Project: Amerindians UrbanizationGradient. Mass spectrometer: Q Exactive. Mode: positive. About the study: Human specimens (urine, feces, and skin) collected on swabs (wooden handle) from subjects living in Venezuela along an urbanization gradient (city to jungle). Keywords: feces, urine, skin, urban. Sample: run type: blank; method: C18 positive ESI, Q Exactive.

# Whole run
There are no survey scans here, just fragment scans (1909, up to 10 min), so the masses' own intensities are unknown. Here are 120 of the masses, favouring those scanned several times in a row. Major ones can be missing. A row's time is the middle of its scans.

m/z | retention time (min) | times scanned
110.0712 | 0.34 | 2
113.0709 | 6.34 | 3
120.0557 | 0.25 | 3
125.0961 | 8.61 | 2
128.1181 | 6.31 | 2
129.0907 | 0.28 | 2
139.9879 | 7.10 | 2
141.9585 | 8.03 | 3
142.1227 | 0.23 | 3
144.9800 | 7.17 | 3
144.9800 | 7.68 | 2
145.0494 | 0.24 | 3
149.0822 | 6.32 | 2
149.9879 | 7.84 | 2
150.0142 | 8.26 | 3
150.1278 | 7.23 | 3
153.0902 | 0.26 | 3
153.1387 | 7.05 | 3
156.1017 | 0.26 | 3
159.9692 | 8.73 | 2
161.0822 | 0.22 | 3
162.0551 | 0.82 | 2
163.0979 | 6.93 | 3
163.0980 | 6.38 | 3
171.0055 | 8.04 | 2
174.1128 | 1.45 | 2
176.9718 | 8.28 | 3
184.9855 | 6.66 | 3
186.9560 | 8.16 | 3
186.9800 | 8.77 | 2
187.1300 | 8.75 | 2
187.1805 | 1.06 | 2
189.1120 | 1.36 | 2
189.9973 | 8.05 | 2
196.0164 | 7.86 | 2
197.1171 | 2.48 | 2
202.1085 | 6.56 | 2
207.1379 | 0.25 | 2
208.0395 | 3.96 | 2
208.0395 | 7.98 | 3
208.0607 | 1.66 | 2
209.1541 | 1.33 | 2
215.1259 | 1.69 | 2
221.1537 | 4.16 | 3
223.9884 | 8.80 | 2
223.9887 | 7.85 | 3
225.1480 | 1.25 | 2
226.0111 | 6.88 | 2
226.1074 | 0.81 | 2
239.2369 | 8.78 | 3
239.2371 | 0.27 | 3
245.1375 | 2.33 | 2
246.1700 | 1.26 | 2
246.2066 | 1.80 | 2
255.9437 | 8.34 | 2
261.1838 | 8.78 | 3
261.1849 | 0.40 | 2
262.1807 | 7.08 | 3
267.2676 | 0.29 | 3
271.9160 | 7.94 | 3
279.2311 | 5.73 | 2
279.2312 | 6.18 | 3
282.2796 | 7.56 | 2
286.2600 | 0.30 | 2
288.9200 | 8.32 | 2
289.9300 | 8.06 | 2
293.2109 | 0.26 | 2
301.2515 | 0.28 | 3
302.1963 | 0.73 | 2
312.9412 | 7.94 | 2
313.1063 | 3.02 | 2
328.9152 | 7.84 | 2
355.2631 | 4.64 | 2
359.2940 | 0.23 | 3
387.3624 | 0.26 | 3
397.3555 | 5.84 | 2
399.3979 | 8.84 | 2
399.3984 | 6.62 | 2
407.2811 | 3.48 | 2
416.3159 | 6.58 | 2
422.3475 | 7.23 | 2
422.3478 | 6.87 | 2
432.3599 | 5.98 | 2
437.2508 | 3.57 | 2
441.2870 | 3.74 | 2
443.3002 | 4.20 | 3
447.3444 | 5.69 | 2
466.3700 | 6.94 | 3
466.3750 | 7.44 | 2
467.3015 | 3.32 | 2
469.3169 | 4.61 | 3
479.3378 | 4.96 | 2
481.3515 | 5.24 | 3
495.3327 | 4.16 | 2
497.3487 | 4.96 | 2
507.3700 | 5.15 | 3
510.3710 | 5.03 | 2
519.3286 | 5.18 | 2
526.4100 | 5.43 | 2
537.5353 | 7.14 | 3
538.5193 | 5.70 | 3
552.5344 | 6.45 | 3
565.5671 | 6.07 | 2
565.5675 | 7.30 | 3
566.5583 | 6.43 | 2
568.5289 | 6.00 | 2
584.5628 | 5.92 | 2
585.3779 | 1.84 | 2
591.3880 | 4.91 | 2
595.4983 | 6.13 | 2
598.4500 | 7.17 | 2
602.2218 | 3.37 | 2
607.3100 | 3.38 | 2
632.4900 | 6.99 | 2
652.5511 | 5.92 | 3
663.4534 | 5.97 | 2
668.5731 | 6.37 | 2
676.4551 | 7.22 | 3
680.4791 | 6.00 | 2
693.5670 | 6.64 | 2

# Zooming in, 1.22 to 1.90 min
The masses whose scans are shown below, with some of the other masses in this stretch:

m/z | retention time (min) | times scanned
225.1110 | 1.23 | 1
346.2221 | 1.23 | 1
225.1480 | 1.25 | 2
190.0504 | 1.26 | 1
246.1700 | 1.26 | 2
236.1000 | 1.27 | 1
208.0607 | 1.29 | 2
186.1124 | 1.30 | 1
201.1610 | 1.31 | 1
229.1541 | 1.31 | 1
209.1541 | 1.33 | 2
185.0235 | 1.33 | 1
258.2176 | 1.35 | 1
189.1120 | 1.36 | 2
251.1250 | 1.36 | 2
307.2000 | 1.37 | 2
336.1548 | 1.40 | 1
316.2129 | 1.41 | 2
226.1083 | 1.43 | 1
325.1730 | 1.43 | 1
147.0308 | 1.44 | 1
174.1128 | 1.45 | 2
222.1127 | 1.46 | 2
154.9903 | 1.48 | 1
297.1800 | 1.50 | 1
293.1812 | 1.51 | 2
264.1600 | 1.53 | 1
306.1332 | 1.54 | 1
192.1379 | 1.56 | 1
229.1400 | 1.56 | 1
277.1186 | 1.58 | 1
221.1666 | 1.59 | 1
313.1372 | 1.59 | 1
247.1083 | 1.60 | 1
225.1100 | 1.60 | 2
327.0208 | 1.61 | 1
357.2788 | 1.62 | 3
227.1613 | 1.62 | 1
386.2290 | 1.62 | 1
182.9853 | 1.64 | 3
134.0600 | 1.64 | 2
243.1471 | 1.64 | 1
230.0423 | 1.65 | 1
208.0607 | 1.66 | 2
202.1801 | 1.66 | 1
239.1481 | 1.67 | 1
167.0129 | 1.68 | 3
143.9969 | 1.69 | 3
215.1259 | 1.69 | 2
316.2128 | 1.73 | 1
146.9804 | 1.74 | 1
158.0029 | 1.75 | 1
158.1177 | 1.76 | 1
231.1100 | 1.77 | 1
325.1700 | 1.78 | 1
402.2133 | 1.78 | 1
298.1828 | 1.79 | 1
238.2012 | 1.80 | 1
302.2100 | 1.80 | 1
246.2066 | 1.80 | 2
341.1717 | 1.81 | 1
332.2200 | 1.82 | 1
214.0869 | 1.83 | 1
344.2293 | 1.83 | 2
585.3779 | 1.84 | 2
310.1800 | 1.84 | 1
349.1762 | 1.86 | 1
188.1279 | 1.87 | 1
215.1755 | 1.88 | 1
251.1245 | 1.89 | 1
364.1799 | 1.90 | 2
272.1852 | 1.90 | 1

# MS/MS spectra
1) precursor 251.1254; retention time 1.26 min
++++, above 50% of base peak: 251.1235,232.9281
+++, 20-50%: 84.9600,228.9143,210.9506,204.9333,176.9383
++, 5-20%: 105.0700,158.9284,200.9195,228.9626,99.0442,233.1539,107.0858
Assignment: Reads as inorganic or metal-containing ion.

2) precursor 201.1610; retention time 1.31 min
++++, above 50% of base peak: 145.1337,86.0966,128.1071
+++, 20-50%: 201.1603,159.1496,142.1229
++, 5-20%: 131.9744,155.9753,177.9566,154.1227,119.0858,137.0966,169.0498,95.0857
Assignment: [M+H]+ of C10H20N2O2; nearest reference CCC(=O)NCCCCCNC(C)=O, or a close isomer.
Assigned peaks:
86.0966 C5H12N+
128.1071 C7H14NO+ (C3H7NO lost)
142.1229 C8H16NO+ (C2H5NO lost)
145.1337 C7H17N2O+ (C3H4O lost)
159.1496 C8H19N2O+ (C2H2O lost)
201.1603 precursor

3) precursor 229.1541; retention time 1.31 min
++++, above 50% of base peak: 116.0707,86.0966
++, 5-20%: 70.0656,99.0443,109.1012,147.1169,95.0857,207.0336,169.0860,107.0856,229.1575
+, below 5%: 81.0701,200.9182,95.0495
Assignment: Ion C11H21N2O3+, likely [M+H]+ of C11H20N2O3; structure open.
Assigned peaks:
70.0656 C4H8N+
81.0701 C6H9+
86.0966 C5H12N+
95.0495 C6H7O+
95.0857 C7H11+
99.0443 C5H7O2+
107.0856 C8H11+
109.1012 C8H13+
116.0707 C5H10NO2+
169.0860 C9H13O3+ (C2H8N2 lost)
229.1575 precursor
Ranked candidates for C11H20N2O3 [M+H]+:
Leucylproline, CC(C)CC(N)C(=O)N1CCCC1C(=O)O: 0.39
H-Ile-Pro-OH, CCC(C)C(N)C(=O)N1CCCC1C(=O)O: 0.09
none of these: 0.52

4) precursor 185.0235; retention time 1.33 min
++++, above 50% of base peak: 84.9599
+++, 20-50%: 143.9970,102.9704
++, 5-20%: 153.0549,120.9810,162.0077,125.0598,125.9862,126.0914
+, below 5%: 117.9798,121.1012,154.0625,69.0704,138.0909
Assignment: Reads as calcium adduct ion (CaC6H8N3Na+).

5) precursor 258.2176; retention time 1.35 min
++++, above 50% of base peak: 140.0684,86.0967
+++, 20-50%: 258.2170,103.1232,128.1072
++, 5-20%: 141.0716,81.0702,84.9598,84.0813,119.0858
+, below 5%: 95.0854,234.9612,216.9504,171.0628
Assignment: Ion C13H28N3O2+, likely [M+H]+ of C13H27N3O2; structure open. Class: Carboxylic acids and derivatives. A better scan would help confirm this.
Assigned peaks:
81.0702 C6H9+
84.0813 C5H10N+
86.0967 C5H12N+
95.0854 C7H11+
103.1232 C5H15N2+
119.0858 C9H11+
128.1072 C7H14NO+
258.2170 precursor
Ranked candidates for C13H27N3O2 [M+H]+:
CC(=O)NC(CC(C)C)C(=O)NCCCCCN (in silico): 0.08
CCC(C)C(NC(C)=O)C(=O)NCCCCCN (in silico): 0.06
none of these: 0.86

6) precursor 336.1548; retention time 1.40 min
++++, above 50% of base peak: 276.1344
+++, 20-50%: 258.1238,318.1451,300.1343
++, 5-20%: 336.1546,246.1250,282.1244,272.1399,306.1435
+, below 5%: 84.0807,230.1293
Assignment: Ion C16H22N3O5+, likely [M+H]+ of C16H21N3O5; structure open.
Assigned peaks:
84.0807 C5H10N+
246.1250 C13H16N3O2+ (C3H6O3 lost)
258.1238 C14H16N3O2+ (C2H6O3 lost)
272.1399 C15H18N3O2+ (CH2O2 + H2O lost)
276.1344 C14H18N3O3+ (C2H4O2 lost)
282.1244 C16H16N3O2+ (3 H2O lost)
300.1343 C16H18N3O3+ (2 H2O lost)
306.1435 C15H20N3O4+ (CH2O lost)
318.1451 C16H20N3O4+ (H2O lost)
336.1546 precursor

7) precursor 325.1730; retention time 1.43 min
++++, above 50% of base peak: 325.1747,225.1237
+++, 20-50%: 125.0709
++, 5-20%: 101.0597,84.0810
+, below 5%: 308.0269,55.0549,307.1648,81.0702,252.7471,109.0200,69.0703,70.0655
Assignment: Candidate ion formulas, none certain: C14H26N2NaO5+, score 0.22. By mass alone: 84.0810 C5H10N+, 55.0549 C4H7+. Possible markers: 84.0810 (lysine or pipecolate immonium).

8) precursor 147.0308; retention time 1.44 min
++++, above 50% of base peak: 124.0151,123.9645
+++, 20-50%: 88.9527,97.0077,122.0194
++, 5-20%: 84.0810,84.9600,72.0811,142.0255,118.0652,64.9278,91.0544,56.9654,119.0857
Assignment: Not annotated.

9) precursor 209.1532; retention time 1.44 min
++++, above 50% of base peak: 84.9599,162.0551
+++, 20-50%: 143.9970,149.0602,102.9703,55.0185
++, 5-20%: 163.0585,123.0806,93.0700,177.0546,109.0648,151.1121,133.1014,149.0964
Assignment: Ion C13H21O2+, likely [M+H]+ of C13H20O2; structure open. Much of the strong signal is not assigned to this ion.

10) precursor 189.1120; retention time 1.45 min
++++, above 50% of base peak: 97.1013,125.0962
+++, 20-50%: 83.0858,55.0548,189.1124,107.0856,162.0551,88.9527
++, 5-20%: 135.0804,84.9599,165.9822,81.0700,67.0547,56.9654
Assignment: Ion C9H17O4+, likely [M+H]+ of C9H16O4; structure open.
Assigned peaks:
55.0548 C4H7+
67.0547 C5H7+
81.0700 C6H9+
83.0858 C6H11+
97.1013 C7H13+ (C2H4O4 lost)
107.0856 C8H11+
125.0962 C8H13O+ (CH2O2 + H2O lost)
135.0804 C9H11O+ (3 H2O lost)
189.1124 precursor
Ranked candidates for C9H16O4 [M+H]+:
Azelaic acid, O=C(O)CCCCCCCC(=O)O: 0.14
none of these: 0.86

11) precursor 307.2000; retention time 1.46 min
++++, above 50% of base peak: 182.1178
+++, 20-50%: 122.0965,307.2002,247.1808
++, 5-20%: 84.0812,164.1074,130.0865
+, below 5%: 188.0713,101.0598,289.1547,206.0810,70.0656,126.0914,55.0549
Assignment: Tentative composition C17H27N2O3+.
Assigned peaks:
84.0812 C5H10N+
101.0598 C5H9O2+
122.0965 C8H12N+
130.0865 C6H12NO2+
164.1074 C10H14NO+
182.1178 C10H16NO2+
247.1808 C15H23N2O+ (C2H4O2 lost)
307.2002 precursor

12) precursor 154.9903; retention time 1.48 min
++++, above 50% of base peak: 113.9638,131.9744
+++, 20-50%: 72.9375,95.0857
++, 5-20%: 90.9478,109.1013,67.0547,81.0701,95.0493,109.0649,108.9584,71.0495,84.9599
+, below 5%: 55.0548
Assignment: Reads as iron adduct ion (FeC4H7N2O+).

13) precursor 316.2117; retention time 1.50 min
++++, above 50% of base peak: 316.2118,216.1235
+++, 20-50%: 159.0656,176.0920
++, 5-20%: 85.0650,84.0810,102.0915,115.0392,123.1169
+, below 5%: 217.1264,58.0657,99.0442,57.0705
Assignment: Tentatively COC(=O)CCC(=O)OCCN1C(C)(C)CC(O)CC1(C)C (C16H29NO5, [M+H]+).
Assigned peaks:
57.0705 C4H9+
58.0657 C3H8N+
84.0810 C5H10N+
85.0650 C5H9O+
99.0442 C5H7O2+
102.0915 C5H12NO+
115.0392 C5H7O3+
123.1169 C9H15+
159.0656 C7H11O4+
176.0920 C7H14NO4+
216.1235 C10H18NO4+
316.2118 precursor
Ranked candidates for C16H29NO5 [M+H]+:
COC(=O)CCC(=O)OCCN1C(C)(C)CC(O)CC1(C)C: 0.65
C=C(CC(=O)OC)OOCCN1C(C)(C)CC(O)CC1(C)C: 0.06
COC(=O)CCC(=O)OCCN1C(C)(C)CCC(O)C1(C)C: 0.03
none of these: 0.26

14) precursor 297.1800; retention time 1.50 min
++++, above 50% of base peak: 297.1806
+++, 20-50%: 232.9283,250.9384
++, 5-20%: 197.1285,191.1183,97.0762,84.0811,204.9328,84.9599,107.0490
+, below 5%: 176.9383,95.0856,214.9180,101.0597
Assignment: Tentative composition C15H25N2O4+. Another ion of the same compound would help confirm this.

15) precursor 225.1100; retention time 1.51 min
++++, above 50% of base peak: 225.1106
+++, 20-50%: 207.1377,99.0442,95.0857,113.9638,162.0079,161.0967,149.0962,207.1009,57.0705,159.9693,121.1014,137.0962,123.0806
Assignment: By mass alone: 95.0857 C7H11+, 57.0705 C4H9+.

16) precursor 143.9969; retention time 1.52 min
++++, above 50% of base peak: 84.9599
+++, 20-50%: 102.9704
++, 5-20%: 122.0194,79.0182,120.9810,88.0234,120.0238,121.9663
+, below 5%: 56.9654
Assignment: Reads as inorganic or metal-containing ion. A better scan would help confirm this.

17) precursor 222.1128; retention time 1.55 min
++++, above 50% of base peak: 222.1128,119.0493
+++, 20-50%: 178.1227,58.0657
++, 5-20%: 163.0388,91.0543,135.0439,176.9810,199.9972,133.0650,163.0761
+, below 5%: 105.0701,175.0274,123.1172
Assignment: Ion formula C12H16NO3+; adduct and structure open.
Assigned peaks:
58.0657 C3H8N+
91.0543 C7H7+
105.0701 C8H9+
119.0493 C8H7O+
123.1172 C9H15+ (C3HNO3 lost)
133.0650 C9H9O+ (C3H7NO2 lost)
135.0439 C8H7O2+ (C4H9NO lost)
163.0388 C9H7O3+ (C3H9N lost)
163.0761 C10H11O2+ (C2H5NO lost)
178.1227 C11H16NO+ (CO2 lost)
222.1128 precursor
Ranked candidates for C12H16NO3 [M]+:
C[N+](C)(C)CC(=O)c1ccc(C(=O)O)cc1 (in silico): 0.10
C[N+](C)(C)C(C(=O)O)C(=O)c1ccccc1 (in silico): 0.10
none of these: 0.80

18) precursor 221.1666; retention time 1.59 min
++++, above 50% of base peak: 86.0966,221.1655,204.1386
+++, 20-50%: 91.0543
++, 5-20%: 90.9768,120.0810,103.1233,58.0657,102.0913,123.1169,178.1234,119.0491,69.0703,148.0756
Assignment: Ion C13H21N2O+, likely [M+H]+ of C13H20N2O; structure open. Class: Benzene and substituted derivatives.
Assigned peaks:
58.0657 C3H8N+
69.0703 C5H9+
86.0966 C5H12N+
91.0543 C7H7+
102.0913 C5H12NO+
103.1233 C5H15N2+
119.0491 C8H7O+
120.0810 C8H10N+
123.1169 C9H15+ (C4H6N2O lost)
148.0756 C9H10NO+ (C4H11N lost)
178.1234 C11H16NO+ (C2H5N lost)
204.1386 C13H18NO+ (NH3 lost)
221.1655 precursor
Ranked candidates for C13H20N2O [M+H]+:
N-(5-aminopentyl)-2-phenylacetamide, NCCCCCNC(=O)Cc1ccccc1 (in silico): 0.23
none of these: 0.77

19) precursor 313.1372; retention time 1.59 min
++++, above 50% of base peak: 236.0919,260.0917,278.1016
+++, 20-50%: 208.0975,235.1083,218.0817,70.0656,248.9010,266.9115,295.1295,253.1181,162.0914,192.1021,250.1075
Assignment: Ion formula C14H21N2O6+; adduct and structure open.
Assigned peaks:
70.0656 C4H8N+
162.0914 C10H12NO+
192.1021 C11H14NO2+
208.0975 C11H14NO3+
218.0817 C12H12NO3+
235.1083 C12H15N2O3+ (C2H6O3 lost)
236.0919 C12H14NO4+ (C2H7NO2 lost)
250.1075 C13H16NO4+ (CH5NO2 lost)
253.1181 C12H17N2O4+ (C2H4O2 lost)
260.0917 C14H14NO4+ (2 H2O + NH3 lost)
278.1016 C14H16NO5+ (H2O + NH3 lost)
295.1295 C14H19N2O5+ (H2O lost)

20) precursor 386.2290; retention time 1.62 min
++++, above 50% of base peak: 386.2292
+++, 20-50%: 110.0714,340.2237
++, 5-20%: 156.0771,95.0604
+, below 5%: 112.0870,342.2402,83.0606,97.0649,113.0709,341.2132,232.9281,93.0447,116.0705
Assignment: Level 3: related to the [M+H]+ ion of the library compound, CCCCCC(C)NC(Cc1cnc[nH]1)C(=O)O, with +C5H8O4 (+132.0423 Da). That gives C18H31N3O6 ([M+H]+).
Assigned peaks:
83.0606 C4H7N2+
93.0447 C5H5N2+
95.0604 C5H7N2+
110.0714 C5H8N3+
112.0870 C5H10N3+
156.0771 C6H10N3O2+
340.2237 C17H30N3O4+ (CH2O2 lost)
342.2402 C17H32N3O4+ (CO2 lost)
386.2292 precursor

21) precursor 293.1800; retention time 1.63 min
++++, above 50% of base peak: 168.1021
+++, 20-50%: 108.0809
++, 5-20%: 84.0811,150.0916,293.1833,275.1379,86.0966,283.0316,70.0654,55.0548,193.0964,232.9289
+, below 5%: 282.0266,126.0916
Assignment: Candidate ion formulas, none certain: C11H25N4O5+, score 0.26. By mass alone: 108.0809 C7H10N+, 86.0966 C5H12N+, 84.0811 C5H10N+, 70.0654 C4H8N+, 55.0548 C4H7+. Possible markers: 84.0811 (lysine or pipecolate immonium).

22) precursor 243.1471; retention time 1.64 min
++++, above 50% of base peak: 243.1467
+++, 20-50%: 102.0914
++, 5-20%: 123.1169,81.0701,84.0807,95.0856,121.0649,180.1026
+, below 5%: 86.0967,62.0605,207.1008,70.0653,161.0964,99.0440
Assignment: Elutes with scan 18, and together they fit one molecule, C13H20N2O, as [M+H]+ there and [M+Na]+ here. That would make the ion C13H20N2NaO+.
Assigned peaks:
62.0605 C2H8NO+
70.0653 C4H8N+
81.0701 C6H9+
84.0807 C5H10N+
86.0967 C5H12N+
95.0856 C7H11+
102.0914 C5H12NO+
121.0649 C8H9O+
123.1169 C9H15+
161.0964 C11H13O+ (C2H7N2Na lost)
243.1467 precursor

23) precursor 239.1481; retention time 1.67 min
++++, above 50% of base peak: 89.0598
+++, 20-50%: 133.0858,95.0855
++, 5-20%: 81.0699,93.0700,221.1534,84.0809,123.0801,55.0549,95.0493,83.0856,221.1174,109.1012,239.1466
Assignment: Tentatively pentaethylene glycol, OCCOCCOCCOCCOCCO (C10H22O6, [M+H]+). A better scan would help confirm this.
Assigned peaks:
55.0549 C4H7+
81.0699 C6H9+
83.0856 C6H11+
89.0598 C4H9O2+
93.0700 C7H9+
95.0493 C6H7O+
95.0855 C7H11+
109.1012 C8H13+
123.0801 C8H11O+
133.0858 C6H13O3+
239.1466 precursor
Ranked candidates for C10H22O6 [M+H]+:
pentaethylene glycol, OCCOCCOCCOCCOCCO: 0.51
2-[1-[1-[1-(2-hydroxyethoxy)ethoxy]ethoxy]ethoxy]ethanol, CC(OCCO)OC(C)OC(C)OCCO: 0.09
none of these: 0.40

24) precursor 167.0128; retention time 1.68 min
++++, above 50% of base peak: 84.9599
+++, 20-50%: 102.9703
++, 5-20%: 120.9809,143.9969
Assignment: Reads as inorganic or metal-containing ion.

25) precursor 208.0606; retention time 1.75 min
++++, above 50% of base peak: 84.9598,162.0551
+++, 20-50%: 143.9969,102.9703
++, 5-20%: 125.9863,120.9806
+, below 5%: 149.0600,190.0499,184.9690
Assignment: Ion C10H10NO4+, likely [M+H]+ of C10H9NO4; structure open. Much of the strong signal is not assigned to this ion.

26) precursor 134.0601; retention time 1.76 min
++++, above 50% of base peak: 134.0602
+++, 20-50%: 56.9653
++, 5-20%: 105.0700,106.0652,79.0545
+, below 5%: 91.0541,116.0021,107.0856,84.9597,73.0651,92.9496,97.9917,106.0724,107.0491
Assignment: Ion formula C8H8NO+; adduct and structure open.

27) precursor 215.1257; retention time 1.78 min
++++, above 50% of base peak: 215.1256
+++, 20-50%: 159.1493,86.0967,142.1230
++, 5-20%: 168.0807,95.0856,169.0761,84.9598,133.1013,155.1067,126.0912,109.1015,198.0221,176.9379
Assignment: Tentative composition C7H15N6O2+. The call may need more than this one scan.

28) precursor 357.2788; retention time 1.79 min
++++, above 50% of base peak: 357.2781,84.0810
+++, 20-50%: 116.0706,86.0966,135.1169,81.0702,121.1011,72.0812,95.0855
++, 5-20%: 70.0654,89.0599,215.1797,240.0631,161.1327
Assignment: By mass alone: 161.1327 C12H17+, 135.1169 C10H15+, 116.0706 C5H10NO2+, 95.0855 C7H11+, 89.0599 C4H9O2+, 86.0966 C5H12N+, 84.0810 C5H10N+, 81.0702 C6H9+, 72.0812 C4H10N+, 70.0654 C4H8N+. Possible markers: 89.0599 (polyethylene glycol unit), 86.0966 (leucine or isoleucine immonium), 84.0810 (lysine or pipecolate immonium).

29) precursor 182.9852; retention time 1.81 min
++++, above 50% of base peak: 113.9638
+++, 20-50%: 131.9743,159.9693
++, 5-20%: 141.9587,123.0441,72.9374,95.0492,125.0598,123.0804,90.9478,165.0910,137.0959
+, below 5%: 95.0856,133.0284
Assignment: Reads as iron adduct ion (FeC5H7N2O2+). A better scan would help confirm this.

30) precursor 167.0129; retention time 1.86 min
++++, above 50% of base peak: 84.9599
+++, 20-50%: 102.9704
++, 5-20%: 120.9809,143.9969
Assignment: Reads as inorganic or metal-containing ion.

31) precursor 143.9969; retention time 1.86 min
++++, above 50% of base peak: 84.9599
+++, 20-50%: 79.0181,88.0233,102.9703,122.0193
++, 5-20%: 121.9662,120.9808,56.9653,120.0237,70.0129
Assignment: Reads as inorganic or metal-containing ion. A better scan would help confirm this.

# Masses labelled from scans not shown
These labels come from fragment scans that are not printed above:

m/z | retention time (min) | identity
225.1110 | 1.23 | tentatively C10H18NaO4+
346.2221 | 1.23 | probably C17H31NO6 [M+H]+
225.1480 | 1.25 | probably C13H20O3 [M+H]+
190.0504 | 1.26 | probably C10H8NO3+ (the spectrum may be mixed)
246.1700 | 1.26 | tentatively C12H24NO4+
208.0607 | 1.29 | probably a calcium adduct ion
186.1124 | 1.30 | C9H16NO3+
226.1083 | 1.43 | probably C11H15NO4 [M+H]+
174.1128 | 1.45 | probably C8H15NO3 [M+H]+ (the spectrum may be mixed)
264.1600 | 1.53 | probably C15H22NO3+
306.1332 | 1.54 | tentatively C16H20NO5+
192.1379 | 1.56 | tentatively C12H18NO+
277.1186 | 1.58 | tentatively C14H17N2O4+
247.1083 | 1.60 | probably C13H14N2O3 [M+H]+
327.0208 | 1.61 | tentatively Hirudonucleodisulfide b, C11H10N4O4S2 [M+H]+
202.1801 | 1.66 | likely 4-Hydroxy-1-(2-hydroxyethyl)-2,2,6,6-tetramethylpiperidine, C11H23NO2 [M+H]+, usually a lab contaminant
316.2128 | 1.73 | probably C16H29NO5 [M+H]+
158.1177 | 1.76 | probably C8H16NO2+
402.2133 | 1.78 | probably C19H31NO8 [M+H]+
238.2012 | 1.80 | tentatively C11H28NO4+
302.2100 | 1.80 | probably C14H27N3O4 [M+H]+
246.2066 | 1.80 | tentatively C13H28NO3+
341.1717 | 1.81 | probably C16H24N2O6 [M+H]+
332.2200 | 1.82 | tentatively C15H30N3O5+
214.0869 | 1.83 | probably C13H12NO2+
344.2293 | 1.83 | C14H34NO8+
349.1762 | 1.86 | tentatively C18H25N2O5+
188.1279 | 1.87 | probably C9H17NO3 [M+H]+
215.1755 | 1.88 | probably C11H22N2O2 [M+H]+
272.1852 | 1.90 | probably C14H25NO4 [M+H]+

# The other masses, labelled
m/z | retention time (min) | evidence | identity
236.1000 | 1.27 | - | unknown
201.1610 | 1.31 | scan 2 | tentatively CCC(=O)NCCCCCNC(C)=O or an isomer, C10H20N2O2 [M+H]+
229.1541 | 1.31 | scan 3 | probably C11H20N2O3 [M+H]+
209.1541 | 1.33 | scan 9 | probably C13H20O2 [M+H]+ (the spectrum may be mixed)
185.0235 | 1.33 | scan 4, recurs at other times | probably a calcium adduct ion (perhaps background, or a peak's tail)
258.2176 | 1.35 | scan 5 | probably C13H27N3O2 [M+H]+
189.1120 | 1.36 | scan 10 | probably C9H16O4 [M+H]+
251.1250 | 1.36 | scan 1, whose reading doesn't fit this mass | unknown
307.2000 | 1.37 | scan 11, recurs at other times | tentatively C17H27N2O3+ (perhaps background, or a peak's tail)
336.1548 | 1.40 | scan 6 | probably C16H21N3O5 [M+H]+
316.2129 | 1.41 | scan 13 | tentatively COC(=O)CCC(=O)OCCN1C(C)(C)CC(O)CC1(C)C, C16H29NO5 [M+H]+, usually a lab contaminant
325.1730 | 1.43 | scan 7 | unknown
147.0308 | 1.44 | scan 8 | unknown
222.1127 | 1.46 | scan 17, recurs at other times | C12H16NO3+ (perhaps background, or a peak's tail)
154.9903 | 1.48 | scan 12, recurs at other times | probably an iron adduct ion (perhaps background, or a peak's tail)
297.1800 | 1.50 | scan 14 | tentatively C15H25N2O4+
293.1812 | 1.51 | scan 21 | unknown
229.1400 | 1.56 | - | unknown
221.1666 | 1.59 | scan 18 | probably C13H20N2O [M+H]+
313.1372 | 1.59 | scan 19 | C14H21N2O6+
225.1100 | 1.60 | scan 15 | unknown
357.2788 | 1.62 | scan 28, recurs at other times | unknown (perhaps background, or a peak's tail)
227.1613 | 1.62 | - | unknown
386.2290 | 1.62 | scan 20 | probably C18H31N3O6 [M+H]+
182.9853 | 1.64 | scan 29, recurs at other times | probably an iron adduct ion (perhaps background, or a peak's tail)
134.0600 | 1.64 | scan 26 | probably C8H8NO+
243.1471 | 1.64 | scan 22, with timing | probably [M+Na]+ of the molecule that gives 221.1666 (C13H20N2O)
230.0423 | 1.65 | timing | probably [M+Na]+ of the molecule that gives 208.0607 (C10H9NO4)
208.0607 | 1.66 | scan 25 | probably C10H9NO4 [M+H]+ (the spectrum may be mixed)
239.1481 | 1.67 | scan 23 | tentatively pentaethylene glycol, C10H22O6 [M+H]+, usually a lab contaminant
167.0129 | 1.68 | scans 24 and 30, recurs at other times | probably an inorganic or metal-containing ion (perhaps background, or a peak's tail)
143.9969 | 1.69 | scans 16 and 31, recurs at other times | probably an inorganic or metal-containing ion (perhaps background, or a peak's tail)
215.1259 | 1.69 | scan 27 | tentatively C7H15N6O2+
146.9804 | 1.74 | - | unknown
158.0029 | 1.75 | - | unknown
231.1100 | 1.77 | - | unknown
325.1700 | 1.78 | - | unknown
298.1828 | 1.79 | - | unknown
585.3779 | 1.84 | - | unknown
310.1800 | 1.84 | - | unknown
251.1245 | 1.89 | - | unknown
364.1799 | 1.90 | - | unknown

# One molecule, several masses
- At 1.59 min, 2 masses probably come from one molecule, C13H20N2O: 221.1666 [M+H]+ and 243.1471 [M+Na]+.
- At 1.66 min, 2 masses probably come from one molecule, C10H9NO4: 208.0607 [M+H]+ and 230.0423 [M+Na]+.